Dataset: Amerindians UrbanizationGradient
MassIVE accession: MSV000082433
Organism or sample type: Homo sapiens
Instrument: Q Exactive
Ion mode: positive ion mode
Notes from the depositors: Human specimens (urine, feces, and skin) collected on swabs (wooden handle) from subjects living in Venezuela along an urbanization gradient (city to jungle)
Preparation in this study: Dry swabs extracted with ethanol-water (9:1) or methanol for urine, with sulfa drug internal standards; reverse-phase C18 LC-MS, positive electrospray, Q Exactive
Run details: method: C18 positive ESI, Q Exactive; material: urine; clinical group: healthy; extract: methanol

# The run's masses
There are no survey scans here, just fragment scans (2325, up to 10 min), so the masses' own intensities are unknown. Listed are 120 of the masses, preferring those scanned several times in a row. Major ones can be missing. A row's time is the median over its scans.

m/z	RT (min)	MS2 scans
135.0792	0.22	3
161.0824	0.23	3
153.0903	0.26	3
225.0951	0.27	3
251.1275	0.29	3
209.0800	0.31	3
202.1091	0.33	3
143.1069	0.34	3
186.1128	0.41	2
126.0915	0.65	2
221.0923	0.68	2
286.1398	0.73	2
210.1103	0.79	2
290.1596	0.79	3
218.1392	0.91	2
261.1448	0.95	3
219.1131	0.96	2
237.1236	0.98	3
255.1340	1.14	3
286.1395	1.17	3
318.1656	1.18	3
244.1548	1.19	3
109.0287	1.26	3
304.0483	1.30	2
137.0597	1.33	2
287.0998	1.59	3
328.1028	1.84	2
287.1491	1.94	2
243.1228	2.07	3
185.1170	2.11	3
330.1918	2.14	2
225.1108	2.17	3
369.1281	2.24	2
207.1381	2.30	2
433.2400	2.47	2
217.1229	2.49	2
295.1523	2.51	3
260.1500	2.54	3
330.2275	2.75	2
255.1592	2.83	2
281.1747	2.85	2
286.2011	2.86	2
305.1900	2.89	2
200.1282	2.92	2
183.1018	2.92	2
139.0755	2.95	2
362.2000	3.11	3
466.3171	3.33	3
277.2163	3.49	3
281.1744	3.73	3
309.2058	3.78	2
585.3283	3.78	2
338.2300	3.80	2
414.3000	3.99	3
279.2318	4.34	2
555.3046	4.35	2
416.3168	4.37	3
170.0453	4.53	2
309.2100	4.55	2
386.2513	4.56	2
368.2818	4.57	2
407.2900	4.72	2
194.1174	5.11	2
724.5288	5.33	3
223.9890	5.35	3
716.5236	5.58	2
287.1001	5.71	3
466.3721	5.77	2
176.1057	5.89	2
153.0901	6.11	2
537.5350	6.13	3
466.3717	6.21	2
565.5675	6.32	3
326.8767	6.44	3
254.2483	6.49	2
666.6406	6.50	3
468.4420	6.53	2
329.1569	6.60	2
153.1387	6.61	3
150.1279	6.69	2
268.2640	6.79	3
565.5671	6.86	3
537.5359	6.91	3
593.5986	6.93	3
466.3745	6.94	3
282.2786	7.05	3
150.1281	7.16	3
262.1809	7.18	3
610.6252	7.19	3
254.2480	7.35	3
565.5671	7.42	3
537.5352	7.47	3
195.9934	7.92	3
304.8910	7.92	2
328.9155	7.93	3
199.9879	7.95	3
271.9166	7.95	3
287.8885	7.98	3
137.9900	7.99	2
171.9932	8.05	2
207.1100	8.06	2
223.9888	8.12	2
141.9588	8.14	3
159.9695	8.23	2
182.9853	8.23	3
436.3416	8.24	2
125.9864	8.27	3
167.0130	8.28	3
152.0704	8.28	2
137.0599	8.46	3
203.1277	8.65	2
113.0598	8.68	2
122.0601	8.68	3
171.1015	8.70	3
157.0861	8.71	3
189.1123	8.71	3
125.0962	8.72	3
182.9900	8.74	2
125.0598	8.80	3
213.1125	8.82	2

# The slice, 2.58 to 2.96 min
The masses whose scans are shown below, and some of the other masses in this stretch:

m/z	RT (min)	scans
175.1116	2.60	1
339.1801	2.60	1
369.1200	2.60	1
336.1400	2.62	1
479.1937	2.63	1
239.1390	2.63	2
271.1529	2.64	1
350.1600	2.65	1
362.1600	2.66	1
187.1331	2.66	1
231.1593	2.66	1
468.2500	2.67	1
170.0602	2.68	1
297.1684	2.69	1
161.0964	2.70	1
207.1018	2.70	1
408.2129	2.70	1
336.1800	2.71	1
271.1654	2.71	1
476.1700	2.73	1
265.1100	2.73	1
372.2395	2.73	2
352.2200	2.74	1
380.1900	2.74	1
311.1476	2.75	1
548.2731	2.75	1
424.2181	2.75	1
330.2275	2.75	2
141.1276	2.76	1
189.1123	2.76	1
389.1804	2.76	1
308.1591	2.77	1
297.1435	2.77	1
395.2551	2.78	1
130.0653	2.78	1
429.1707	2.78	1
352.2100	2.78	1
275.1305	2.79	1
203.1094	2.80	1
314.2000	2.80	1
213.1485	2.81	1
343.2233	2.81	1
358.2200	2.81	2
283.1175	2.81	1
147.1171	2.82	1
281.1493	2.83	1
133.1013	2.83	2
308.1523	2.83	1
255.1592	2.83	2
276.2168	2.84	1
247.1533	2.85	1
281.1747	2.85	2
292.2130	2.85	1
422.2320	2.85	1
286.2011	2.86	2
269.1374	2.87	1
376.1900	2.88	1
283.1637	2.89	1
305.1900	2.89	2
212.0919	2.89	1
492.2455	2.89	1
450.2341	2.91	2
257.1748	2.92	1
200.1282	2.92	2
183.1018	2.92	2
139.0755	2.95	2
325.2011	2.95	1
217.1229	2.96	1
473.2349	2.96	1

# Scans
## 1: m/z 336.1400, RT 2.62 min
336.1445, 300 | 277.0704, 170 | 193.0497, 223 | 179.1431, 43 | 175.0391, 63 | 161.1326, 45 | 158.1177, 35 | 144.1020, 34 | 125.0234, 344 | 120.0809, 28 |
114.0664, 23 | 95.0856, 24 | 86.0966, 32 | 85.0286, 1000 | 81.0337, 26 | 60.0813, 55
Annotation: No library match. No confident formula. Small ions: 85.0286 C4H5O2+, 60.0813 C3H10N+. Often a marker: 85.0286 (the acylcarnitine marker); isomers are possible.

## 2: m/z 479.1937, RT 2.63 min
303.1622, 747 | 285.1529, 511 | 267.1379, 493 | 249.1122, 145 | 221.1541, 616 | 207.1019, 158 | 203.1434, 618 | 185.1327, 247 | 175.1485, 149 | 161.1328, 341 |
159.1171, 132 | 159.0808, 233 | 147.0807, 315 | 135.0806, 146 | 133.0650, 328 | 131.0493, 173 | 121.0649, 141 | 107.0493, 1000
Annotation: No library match. Candidate ion formulas, none certain: C21H35O10S+, score 0.18. Losses from the precursor: C6H8O6 to 303.1622. Small ions: 161.1328 C12H17+, 159.1171 C12H15+.

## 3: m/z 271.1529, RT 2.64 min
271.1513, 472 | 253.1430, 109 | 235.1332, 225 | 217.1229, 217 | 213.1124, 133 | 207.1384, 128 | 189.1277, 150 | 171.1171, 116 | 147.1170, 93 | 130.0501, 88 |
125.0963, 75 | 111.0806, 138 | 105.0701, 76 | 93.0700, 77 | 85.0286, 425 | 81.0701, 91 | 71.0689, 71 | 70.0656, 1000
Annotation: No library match. Candidate ion formulas, none certain: C8H24N4O4P+, score 0.59. Top candidate: [M+H]+ of C8H23N4O4P. Under C8H24N4O4P+: peaks explained: 253.1430 C8H22N4O3P+, 213.1124 C5H18N4O3P+, 81.0701 C6H9+, 70.0656 C4H8N+. Losses from the precursor: H2O to 253.1430.

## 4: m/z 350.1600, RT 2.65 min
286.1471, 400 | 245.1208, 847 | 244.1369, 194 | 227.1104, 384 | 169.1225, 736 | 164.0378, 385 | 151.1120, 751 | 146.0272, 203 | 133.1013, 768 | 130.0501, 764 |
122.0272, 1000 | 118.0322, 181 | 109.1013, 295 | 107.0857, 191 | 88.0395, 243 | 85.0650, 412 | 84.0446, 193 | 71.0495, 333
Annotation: Ion formula probably C18H24NO6+. A better scan would help confirm this. Confidence 0.77.
Fragment ions:
  71.0495: C4H7O+
  85.0650: C5H9O+
  107.0857: C8H11+
  109.1013: C8H13+
  133.1013: C10H13+
  151.1120: C10H15O+
  169.1225: C10H17O2+

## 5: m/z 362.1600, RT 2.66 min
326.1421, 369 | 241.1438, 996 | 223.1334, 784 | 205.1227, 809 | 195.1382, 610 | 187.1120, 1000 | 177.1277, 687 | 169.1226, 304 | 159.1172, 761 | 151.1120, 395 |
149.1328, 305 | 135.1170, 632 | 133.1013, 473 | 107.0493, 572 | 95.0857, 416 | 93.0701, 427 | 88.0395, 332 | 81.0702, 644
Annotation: Ion formula probably C19H24NO6+. Confidence 0.88.
Fragment ions:
  81.0702: C6H9+
  88.0395: C3H6NO2+
  93.0701: C7H9+
  95.0857: C7H11+
  107.0493: C7H7O+
  133.1013: C10H13+
  135.1170: C10H15+
  149.1328: C11H17+
  151.1120: C10H15O+
  159.1172: C12H15+
  169.1226: C10H17O2+
  177.1277: C12H17O+
  187.1120: C13H15O+
  195.1382: C12H19O2+
  205.1227: C13H17O2+
  223.1334: C13H19O3+
  241.1438: C13H21O4+

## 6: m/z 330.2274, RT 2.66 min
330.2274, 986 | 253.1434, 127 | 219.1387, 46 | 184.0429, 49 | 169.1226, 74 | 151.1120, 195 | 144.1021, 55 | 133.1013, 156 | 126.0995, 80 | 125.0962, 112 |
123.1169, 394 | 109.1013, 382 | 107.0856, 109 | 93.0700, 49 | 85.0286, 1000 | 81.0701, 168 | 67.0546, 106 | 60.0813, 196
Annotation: Lipid: CAR 10:1;O (C17H31NO5, [M+H]+).
Fragment ions:
  60.0813: C3H10N+
  67.0546: C5H7+
  81.0701: C6H9+
  85.0286: C4H5O2+
  93.0700: C7H9+
  107.0856: C8H11+
  109.1013: C8H13+
  123.1169: C9H15+
  125.0962: C8H13O+
  133.1013: C10H13+
  144.1021: C7H14NO2+
  151.1120: C10H15O+
  169.1226: C10H17O2+
  219.1387: C14H19O2+
  253.1434: C14H21O4+
  330.2274: precursor

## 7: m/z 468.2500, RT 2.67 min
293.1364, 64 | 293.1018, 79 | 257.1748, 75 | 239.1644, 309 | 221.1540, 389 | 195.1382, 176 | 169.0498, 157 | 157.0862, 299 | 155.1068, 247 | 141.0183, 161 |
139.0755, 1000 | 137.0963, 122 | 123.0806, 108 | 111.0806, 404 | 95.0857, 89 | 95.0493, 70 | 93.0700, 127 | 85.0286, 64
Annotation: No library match. Candidate ion formulas, none certain: C26H34N3O5+, score 0.57. Top candidate: [M+H]+ of C26H33N3O5. Under C26H34N3O5+: fragment formulas: 257.1748 C14H25O4+, 239.1644 C14H23O3+, 221.1540 C14H21O2+, 195.1382 C12H19O2+, 169.0498 C8H9O4+, 157.0862 C8H13O3+, 155.1068 C9H15O2+, 141.0183 C6H5O4+, 139.0755 C8H11O2+, 137.0963 C9H13O+, 123.0806 C8H11O+, 111.0806 C7H11O+, 95.0857 C7H11+, 95.0493 C6H7O+, 93.0700 C7H9+, 85.0286 C4H5O2+.

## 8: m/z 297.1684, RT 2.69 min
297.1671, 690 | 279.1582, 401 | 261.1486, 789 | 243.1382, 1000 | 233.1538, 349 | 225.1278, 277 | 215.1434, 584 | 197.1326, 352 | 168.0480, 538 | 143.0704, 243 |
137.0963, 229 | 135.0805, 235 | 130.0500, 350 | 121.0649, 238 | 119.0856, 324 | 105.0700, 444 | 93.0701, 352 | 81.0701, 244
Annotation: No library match. No confident formula. Losses from the precursor: H2O to 279.1582, 2 H2O to 261.1486, 3 H2O to 243.1382. Small ions: 119.0856 C9H11+, 105.0700 C8H9+, 93.0701 C7H9+, 81.0701 C6H9+.

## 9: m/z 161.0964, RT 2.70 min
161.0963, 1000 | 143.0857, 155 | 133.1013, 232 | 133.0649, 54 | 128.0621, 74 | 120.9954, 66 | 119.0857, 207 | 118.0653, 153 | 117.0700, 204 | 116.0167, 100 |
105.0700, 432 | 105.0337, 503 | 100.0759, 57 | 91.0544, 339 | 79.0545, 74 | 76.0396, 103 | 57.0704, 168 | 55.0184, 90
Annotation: Ion formula probably C11H13O+. A better scan would help confirm this. Confidence 0.84.
Fragment ions:
  55.0184: C3H3O+
  57.0704: C4H9+
  79.0545: C6H7+ (C5H6O lost)
  91.0544: C7H7+ (C4H6O lost)
  105.0337: C7H5O+ (C4H8 lost)
  105.0700: C8H9+ (C3H4O lost)
  117.0700: C9H9+ (C2H4O lost)
  119.0857: C9H11+ (C2H2O lost)
  128.0621: C10H8+•
  133.0649: C9H9O+ (C2H4 lost)
  133.1013: C10H13+ (CO lost)
  143.0857: C11H11+ (H2O lost)
  161.0963: precursor

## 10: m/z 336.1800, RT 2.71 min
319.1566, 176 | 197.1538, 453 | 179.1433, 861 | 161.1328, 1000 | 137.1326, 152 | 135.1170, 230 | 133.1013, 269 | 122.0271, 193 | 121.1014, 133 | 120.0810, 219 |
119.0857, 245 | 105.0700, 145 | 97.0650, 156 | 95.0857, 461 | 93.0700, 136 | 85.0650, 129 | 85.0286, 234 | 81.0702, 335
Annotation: Ion formula probably C18H26NO5+. This ion alone may not settle the call. Confidence 0.89.
Fragment ions:
  81.0702: C6H9+
  85.0286: C4H5O2+
  85.0650: C5H9O+
  93.0700: C7H9+
  95.0857: C7H11+
  97.0650: C6H9O+
  105.0700: C8H9+
  119.0857: C9H11+
  120.0810: C8H10N+
  121.1014: C9H13+
  133.1013: C10H13+
  135.1170: C10H15+
  137.1326: C10H17+
  161.1328: C12H17+
  179.1433: C12H19O+
  197.1538: C12H21O2+

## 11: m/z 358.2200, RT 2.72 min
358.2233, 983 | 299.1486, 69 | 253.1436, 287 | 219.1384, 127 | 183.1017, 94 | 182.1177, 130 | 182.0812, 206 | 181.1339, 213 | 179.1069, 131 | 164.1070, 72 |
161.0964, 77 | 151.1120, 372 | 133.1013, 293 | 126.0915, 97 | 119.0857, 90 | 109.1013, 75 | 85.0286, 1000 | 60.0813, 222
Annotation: Likely the lipid CAR 11:2;O2 (C18H31NO6, [M+H]+). Confidence 0.76.
Fragment ions:
  60.0813: C3H10N+
  85.0286: C4H5O2+
  109.1013: C8H13+
  119.0857: C9H11+
  126.0915: C7H12NO+
  133.1013: C10H13+
  151.1120: C10H15O+
  161.0964: C11H13O+
  164.1070: C10H14NO+
  179.1069: C11H15O2+
  182.0812: C9H12NO3+
  182.1177: C10H16NO2+
  183.1017: C10H15O3+
  253.1436: C14H21O4+
  299.1486: C15H23O6+ (C3H9N lost)
  358.2233: precursor

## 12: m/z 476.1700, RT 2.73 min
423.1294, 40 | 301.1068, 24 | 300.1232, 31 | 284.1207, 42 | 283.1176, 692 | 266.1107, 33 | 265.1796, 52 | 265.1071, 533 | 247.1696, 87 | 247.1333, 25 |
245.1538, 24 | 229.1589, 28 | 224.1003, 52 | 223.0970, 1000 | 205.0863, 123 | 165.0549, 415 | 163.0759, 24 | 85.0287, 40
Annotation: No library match. Candidate ion formulas, none certain: C19H30N3O9S+, score 0.10.

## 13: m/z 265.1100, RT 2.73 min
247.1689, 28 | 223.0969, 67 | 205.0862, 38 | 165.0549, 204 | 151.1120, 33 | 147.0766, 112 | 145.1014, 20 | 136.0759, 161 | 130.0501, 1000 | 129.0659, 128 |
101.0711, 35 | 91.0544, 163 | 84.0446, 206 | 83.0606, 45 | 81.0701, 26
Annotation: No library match. No confident formula. Small ions: 91.0544 C7H7+, 84.0446 C4H6NO+. Often a marker: 91.0544 (benzyl or tropylium), 84.0446 (glutamate or glutamine fragment); isomers are possible.

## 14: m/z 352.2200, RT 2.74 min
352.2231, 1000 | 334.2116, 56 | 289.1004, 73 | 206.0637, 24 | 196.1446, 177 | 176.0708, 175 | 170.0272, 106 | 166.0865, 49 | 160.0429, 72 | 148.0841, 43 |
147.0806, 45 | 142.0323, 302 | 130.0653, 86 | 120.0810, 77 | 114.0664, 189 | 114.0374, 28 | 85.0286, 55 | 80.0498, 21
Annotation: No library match. No confident formula. Small ions: 130.0653 C9H8N+, 120.0810 C8H10N+, 85.0286 C4H5O2+, 80.0498 C5H6N+. Often a marker: 130.0653 (indole methylene), 120.0810 (phenylalanine immonium); isomers are possible.

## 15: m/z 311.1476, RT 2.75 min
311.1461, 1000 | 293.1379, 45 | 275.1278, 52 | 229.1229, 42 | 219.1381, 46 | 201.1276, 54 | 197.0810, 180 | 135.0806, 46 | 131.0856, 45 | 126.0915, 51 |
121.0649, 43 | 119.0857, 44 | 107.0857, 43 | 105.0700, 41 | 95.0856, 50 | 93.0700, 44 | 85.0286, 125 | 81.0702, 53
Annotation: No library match. No confident formula. Losses from the precursor: H2O to 293.1379, 2 H2O to 275.1278. Small ions: 131.0856 C10H11+, 119.0857 C9H11+, 107.0857 C8H11+, 105.0700 C8H9+, 95.0856 C7H11+, 93.0700 C7H9+, 85.0286 C4H5O2+, 81.0702 C6H9+.

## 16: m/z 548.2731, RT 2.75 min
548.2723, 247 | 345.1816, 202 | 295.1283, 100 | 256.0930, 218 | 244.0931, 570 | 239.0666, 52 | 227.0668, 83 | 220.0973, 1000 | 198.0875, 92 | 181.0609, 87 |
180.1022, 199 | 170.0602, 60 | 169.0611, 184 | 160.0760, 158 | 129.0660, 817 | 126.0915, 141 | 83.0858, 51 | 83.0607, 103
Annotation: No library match. No confident formula. Small ions: 169.0611 C7H9N2O3+, 129.0660 C5H9N2O2+, 83.0858 C6H11+, 83.0607 C4H7N2+.

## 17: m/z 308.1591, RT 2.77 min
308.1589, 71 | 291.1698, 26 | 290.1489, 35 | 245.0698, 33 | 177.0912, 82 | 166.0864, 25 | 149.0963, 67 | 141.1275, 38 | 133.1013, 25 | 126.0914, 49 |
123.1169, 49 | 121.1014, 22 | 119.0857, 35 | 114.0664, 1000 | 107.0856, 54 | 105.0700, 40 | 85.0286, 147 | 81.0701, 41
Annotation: Ion formula probably C15H22N3O4+. The call may need more than this one scan. Confidence 0.53.
Fragment ions:
  81.0701: C6H9+
  85.0286: C4H5O2+
  107.0856: C8H11+
  114.0664: C4H8N3O+
  123.1169: C9H15+
  126.0914: C7H12NO+
  149.0963: C10H13O+
  177.0912: C11H13O2+
  308.1589: precursor

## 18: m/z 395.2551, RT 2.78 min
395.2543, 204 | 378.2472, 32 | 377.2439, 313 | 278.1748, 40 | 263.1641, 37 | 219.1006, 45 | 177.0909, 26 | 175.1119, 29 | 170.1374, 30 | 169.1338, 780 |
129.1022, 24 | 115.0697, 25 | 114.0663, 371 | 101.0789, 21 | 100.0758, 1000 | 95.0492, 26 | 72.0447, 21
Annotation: Ion formula probably C21H35N2O5+. Confidence 0.73.
Fragment ions:
  100.0758: C5H10NO+
  169.1338: C9H17N2O+
  278.1748: C16H24NO3+
  377.2439: C21H33N2O4+ (H2O lost)
  395.2543: precursor

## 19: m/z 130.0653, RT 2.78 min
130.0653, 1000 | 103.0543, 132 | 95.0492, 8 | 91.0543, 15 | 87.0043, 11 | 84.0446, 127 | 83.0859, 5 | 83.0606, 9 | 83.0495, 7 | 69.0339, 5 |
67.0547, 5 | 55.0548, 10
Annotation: Composition C9H8N+; not identified further. A better scan would help confirm this. Confidence 0.98.
Fragment ions:
  91.0543: C7H7+ (C2HN lost)
  103.0543: C8H7+ (HCN lost)
  130.0653: precursor

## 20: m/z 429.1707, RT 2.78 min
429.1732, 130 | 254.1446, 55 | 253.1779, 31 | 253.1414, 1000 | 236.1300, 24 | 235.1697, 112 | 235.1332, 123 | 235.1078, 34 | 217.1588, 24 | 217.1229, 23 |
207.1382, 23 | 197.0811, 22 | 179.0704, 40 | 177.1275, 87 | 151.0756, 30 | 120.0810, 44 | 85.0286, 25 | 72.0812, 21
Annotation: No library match. No confident formula.

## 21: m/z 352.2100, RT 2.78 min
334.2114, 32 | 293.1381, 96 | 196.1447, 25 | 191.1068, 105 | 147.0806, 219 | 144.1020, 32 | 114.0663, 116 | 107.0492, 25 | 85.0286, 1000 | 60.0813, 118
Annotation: Comes out with scan 6, and together they fit one molecule, C17H31NO5, as [M+H]+ there and [M+Na]+ here. Going by this scan only: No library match. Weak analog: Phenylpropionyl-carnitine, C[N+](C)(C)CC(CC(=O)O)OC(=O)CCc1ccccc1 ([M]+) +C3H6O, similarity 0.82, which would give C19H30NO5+. No confident formula. Small ions: 85.0286 C4H5O2+, 60.0813 C3H10N+. Often a marker: 85.0286 (the acylcarnitine marker); isomers are possible.

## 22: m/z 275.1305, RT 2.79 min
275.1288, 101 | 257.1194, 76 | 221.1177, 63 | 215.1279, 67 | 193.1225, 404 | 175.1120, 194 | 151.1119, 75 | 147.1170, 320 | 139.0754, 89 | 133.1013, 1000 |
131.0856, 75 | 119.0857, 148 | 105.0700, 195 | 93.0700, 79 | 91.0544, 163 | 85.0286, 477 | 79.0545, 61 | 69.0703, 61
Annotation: Tentatively chlorpheniramine, CN(C)CCC(c1ccc(Cl)cc1)c1ccccn1 or a related isomer (C16H19ClN2, [M+H]+). A better scan would help confirm this. Confidence 0.52.
Candidates for C16H19ClN2 [M+H]+, with the chance of each:
  chlorpheniramine, CN(C)CCC(c1ccc(Cl)cc1)c1ccccn1 (0.25)
  none of these (0.75)
Fragment ions:
  69.0703: C5H9+
  79.0545: C6H7+
  91.0544: C7H7+
  93.0700: C7H9+
  105.0700: C8H9+
  119.0857: C9H11+
  131.0856: C10H11+
  133.1013: C10H13+
  147.1170: C11H15+
  275.1288: precursor

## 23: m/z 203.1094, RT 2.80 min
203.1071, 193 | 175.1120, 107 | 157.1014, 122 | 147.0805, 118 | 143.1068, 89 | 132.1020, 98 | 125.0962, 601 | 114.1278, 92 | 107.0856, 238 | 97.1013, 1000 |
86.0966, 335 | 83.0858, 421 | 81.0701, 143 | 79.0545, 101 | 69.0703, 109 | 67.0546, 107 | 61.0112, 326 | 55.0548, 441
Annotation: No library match. No confident formula. Small ions: 97.1013 C7H13+, 83.0858 C6H11+, 81.0701 C6H9+, 69.0703 C5H9+, 67.0546 C5H7+, 55.0548 C4H7+.

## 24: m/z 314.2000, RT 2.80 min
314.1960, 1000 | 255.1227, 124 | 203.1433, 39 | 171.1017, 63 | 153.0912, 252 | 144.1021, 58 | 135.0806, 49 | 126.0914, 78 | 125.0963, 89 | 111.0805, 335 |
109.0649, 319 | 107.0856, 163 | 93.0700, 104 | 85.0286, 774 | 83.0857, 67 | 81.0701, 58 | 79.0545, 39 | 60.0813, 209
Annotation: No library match. No confident formula. Small ions: 107.0856 C8H11+, 93.0700 C7H9+, 85.0286 C4H5O2+, 83.0857 C6H11+, 81.0701 C6H9+, 60.0813 C3H10N+. Often a marker: 85.0286 (the acylcarnitine marker); isomers are possible.

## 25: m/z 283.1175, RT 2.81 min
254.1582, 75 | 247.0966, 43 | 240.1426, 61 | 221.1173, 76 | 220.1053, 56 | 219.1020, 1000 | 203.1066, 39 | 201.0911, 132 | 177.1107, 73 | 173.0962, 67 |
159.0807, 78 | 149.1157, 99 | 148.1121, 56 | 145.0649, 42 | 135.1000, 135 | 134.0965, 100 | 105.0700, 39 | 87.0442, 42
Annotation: Ion formula probably C14H19O6+. Confidence 0.70.
Fragment ions:
  87.0442: C4H7O2+
  145.0649: C10H9O+
  159.0807: C11H11O+
  173.0962: C12H13O+
  201.0911: C13H13O2+
  219.1020: C13H15O3+ (CH2O2 + H2O lost)
  221.1173: C13H17O3+ (CH2O3 lost)
  247.0966: C14H15O4+ (2 H2O lost)

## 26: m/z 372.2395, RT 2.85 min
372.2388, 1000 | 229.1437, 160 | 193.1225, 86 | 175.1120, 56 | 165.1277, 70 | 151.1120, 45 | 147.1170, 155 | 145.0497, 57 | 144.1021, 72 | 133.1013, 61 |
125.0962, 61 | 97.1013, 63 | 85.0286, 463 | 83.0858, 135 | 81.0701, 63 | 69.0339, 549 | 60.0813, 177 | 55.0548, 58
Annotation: Lipid: CAR 12:2;O2 (C19H33NO6, [M+H]+).
Fragment ions:
  55.0548: C4H7+
  60.0813: C3H10N+
  69.0339: C4H5O+
  81.0701: C6H9+
  83.0858: C6H11+
  85.0286: C4H5O2+
  97.1013: C7H13+
  125.0962: C8H13O+
  133.1013: C10H13+
  144.1021: C7H14NO2+
  145.0497: C6H9O4+
  147.1170: C11H15+
  151.1120: C10H15O+
  165.1277: C11H17O+
  175.1120: C12H15O+
  193.1225: C12H17O2+
  229.1437: C12H21O4+
  372.2388: precursor

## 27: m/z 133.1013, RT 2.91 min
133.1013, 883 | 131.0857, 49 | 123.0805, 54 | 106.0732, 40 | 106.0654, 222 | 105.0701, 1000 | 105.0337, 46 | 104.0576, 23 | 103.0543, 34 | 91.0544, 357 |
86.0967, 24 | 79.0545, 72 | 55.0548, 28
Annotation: Composition C10H13+; not identified further. Confidence 1.00.
Fragment ions:
  79.0545: C6H7+ (C4H6 lost)
  91.0544: C7H7+ (C3H6 lost)
  105.0701: C8H9+ (C2H4 lost)
  133.1013: precursor

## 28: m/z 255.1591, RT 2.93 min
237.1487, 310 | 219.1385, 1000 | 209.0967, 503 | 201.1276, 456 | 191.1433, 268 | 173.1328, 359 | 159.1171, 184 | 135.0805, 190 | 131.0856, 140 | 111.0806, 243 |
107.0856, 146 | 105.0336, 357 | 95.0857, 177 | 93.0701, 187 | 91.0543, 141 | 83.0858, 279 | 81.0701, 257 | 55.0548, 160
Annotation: Composition C14H23O4+; not identified further. Confidence 1.00.
Fragment ions:
  55.0548: C4H7+
  81.0701: C6H9+
  83.0858: C6H11+
  91.0543: C7H7+
  93.0701: C7H9+
  95.0857: C7H11+
  105.0336: C7H5O+
  107.0856: C8H11+
  111.0806: C7H11O+
  131.0856: C10H11+
  135.0805: C9H11O+
  159.1171: C12H15+
  173.1328: C13H17+
  191.1433: C13H19O+ (CH2O2 + H2O lost)
  201.1276: C14H17O+ (3 H2O lost)
  219.1385: C14H19O2+ (2 H2O lost)
  237.1487: C14H21O3+ (H2O lost)

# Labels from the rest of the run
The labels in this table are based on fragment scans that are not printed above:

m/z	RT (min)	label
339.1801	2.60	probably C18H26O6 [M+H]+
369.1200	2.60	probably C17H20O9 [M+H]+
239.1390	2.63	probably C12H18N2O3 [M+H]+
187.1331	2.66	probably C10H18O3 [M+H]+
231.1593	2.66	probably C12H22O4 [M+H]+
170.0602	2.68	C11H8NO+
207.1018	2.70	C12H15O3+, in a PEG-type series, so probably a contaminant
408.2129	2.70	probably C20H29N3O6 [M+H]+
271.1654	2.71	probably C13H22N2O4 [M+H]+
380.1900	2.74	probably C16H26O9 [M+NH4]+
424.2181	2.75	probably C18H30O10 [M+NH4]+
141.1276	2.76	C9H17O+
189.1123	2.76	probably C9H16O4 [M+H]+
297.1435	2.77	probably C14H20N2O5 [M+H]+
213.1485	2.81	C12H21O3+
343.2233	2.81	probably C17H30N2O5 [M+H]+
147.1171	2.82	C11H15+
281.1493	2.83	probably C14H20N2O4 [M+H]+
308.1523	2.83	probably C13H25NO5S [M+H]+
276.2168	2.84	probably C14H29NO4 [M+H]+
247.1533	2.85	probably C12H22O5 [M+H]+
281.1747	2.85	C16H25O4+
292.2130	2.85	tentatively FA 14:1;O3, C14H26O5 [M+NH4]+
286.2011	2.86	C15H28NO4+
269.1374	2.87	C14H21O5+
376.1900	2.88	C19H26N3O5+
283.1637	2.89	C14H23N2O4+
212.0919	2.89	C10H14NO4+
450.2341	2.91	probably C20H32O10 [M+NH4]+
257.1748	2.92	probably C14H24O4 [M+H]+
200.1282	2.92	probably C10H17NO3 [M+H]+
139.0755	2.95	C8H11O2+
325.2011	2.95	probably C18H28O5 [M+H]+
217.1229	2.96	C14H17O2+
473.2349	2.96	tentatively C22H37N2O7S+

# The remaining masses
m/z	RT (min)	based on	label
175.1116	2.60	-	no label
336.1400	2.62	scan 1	no label
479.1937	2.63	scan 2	no label
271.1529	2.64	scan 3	no label
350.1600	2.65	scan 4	tentatively C18H24NO6+
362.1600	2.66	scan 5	tentatively C19H24NO6+
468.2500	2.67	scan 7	no label
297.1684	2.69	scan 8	no label
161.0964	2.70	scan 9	tentatively C11H13O+
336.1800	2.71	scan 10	tentatively C18H26NO5+
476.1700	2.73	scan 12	no label
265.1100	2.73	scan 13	no label
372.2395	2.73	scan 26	CAR 12:2;O2, C19H33NO6 [M+H]+
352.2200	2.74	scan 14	no label
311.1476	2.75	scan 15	no label
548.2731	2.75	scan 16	no label
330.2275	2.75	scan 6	CAR 10:1;O, C17H31NO5 [M+H]+
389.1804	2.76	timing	probably [M+H-H2O]+ of the molecule that gives 424.2181 (C18H30O10)
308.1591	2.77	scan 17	tentatively C15H22N3O4+
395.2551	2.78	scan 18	tentatively C21H35N2O5+
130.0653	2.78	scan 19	probably C9H8N+
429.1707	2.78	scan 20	no label
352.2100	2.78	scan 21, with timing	probably [M+Na]+ of the molecule that gives 330.2275 (CAR 10:1;O)
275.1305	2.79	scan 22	tentatively chlorpheniramine or an isomer, C16H19ClN2 [M+H]+
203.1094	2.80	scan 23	no label
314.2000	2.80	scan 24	no label
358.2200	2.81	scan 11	likely CAR 11:2;O2, C18H31NO6 [M+H]+
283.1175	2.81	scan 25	tentatively C14H19O6+
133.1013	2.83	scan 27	C10H13+
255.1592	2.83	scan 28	C14H23O4+
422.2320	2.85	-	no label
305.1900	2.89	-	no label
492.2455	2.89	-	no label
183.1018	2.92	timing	probably [M+H-NH3]+ of the molecule that gives 200.1282 (C10H17NO3)

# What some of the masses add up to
- At 2.75 min, 2 masses probably come from one molecule, C18H30O10: 424.2181 [M+NH4]+ and 389.1804 [M+H-H2O]+.
- At 2.75 min, 2 masses probably come from one molecule, CAR 10:1;O (C17H31NO5): 330.2275 [M+H]+ and 352.2100 [M+Na]+.
- At 2.92 min, 2 masses probably come from one molecule, C10H17NO3: 200.1282 [M+H]+ and 183.1018 [M+H-NH3]+.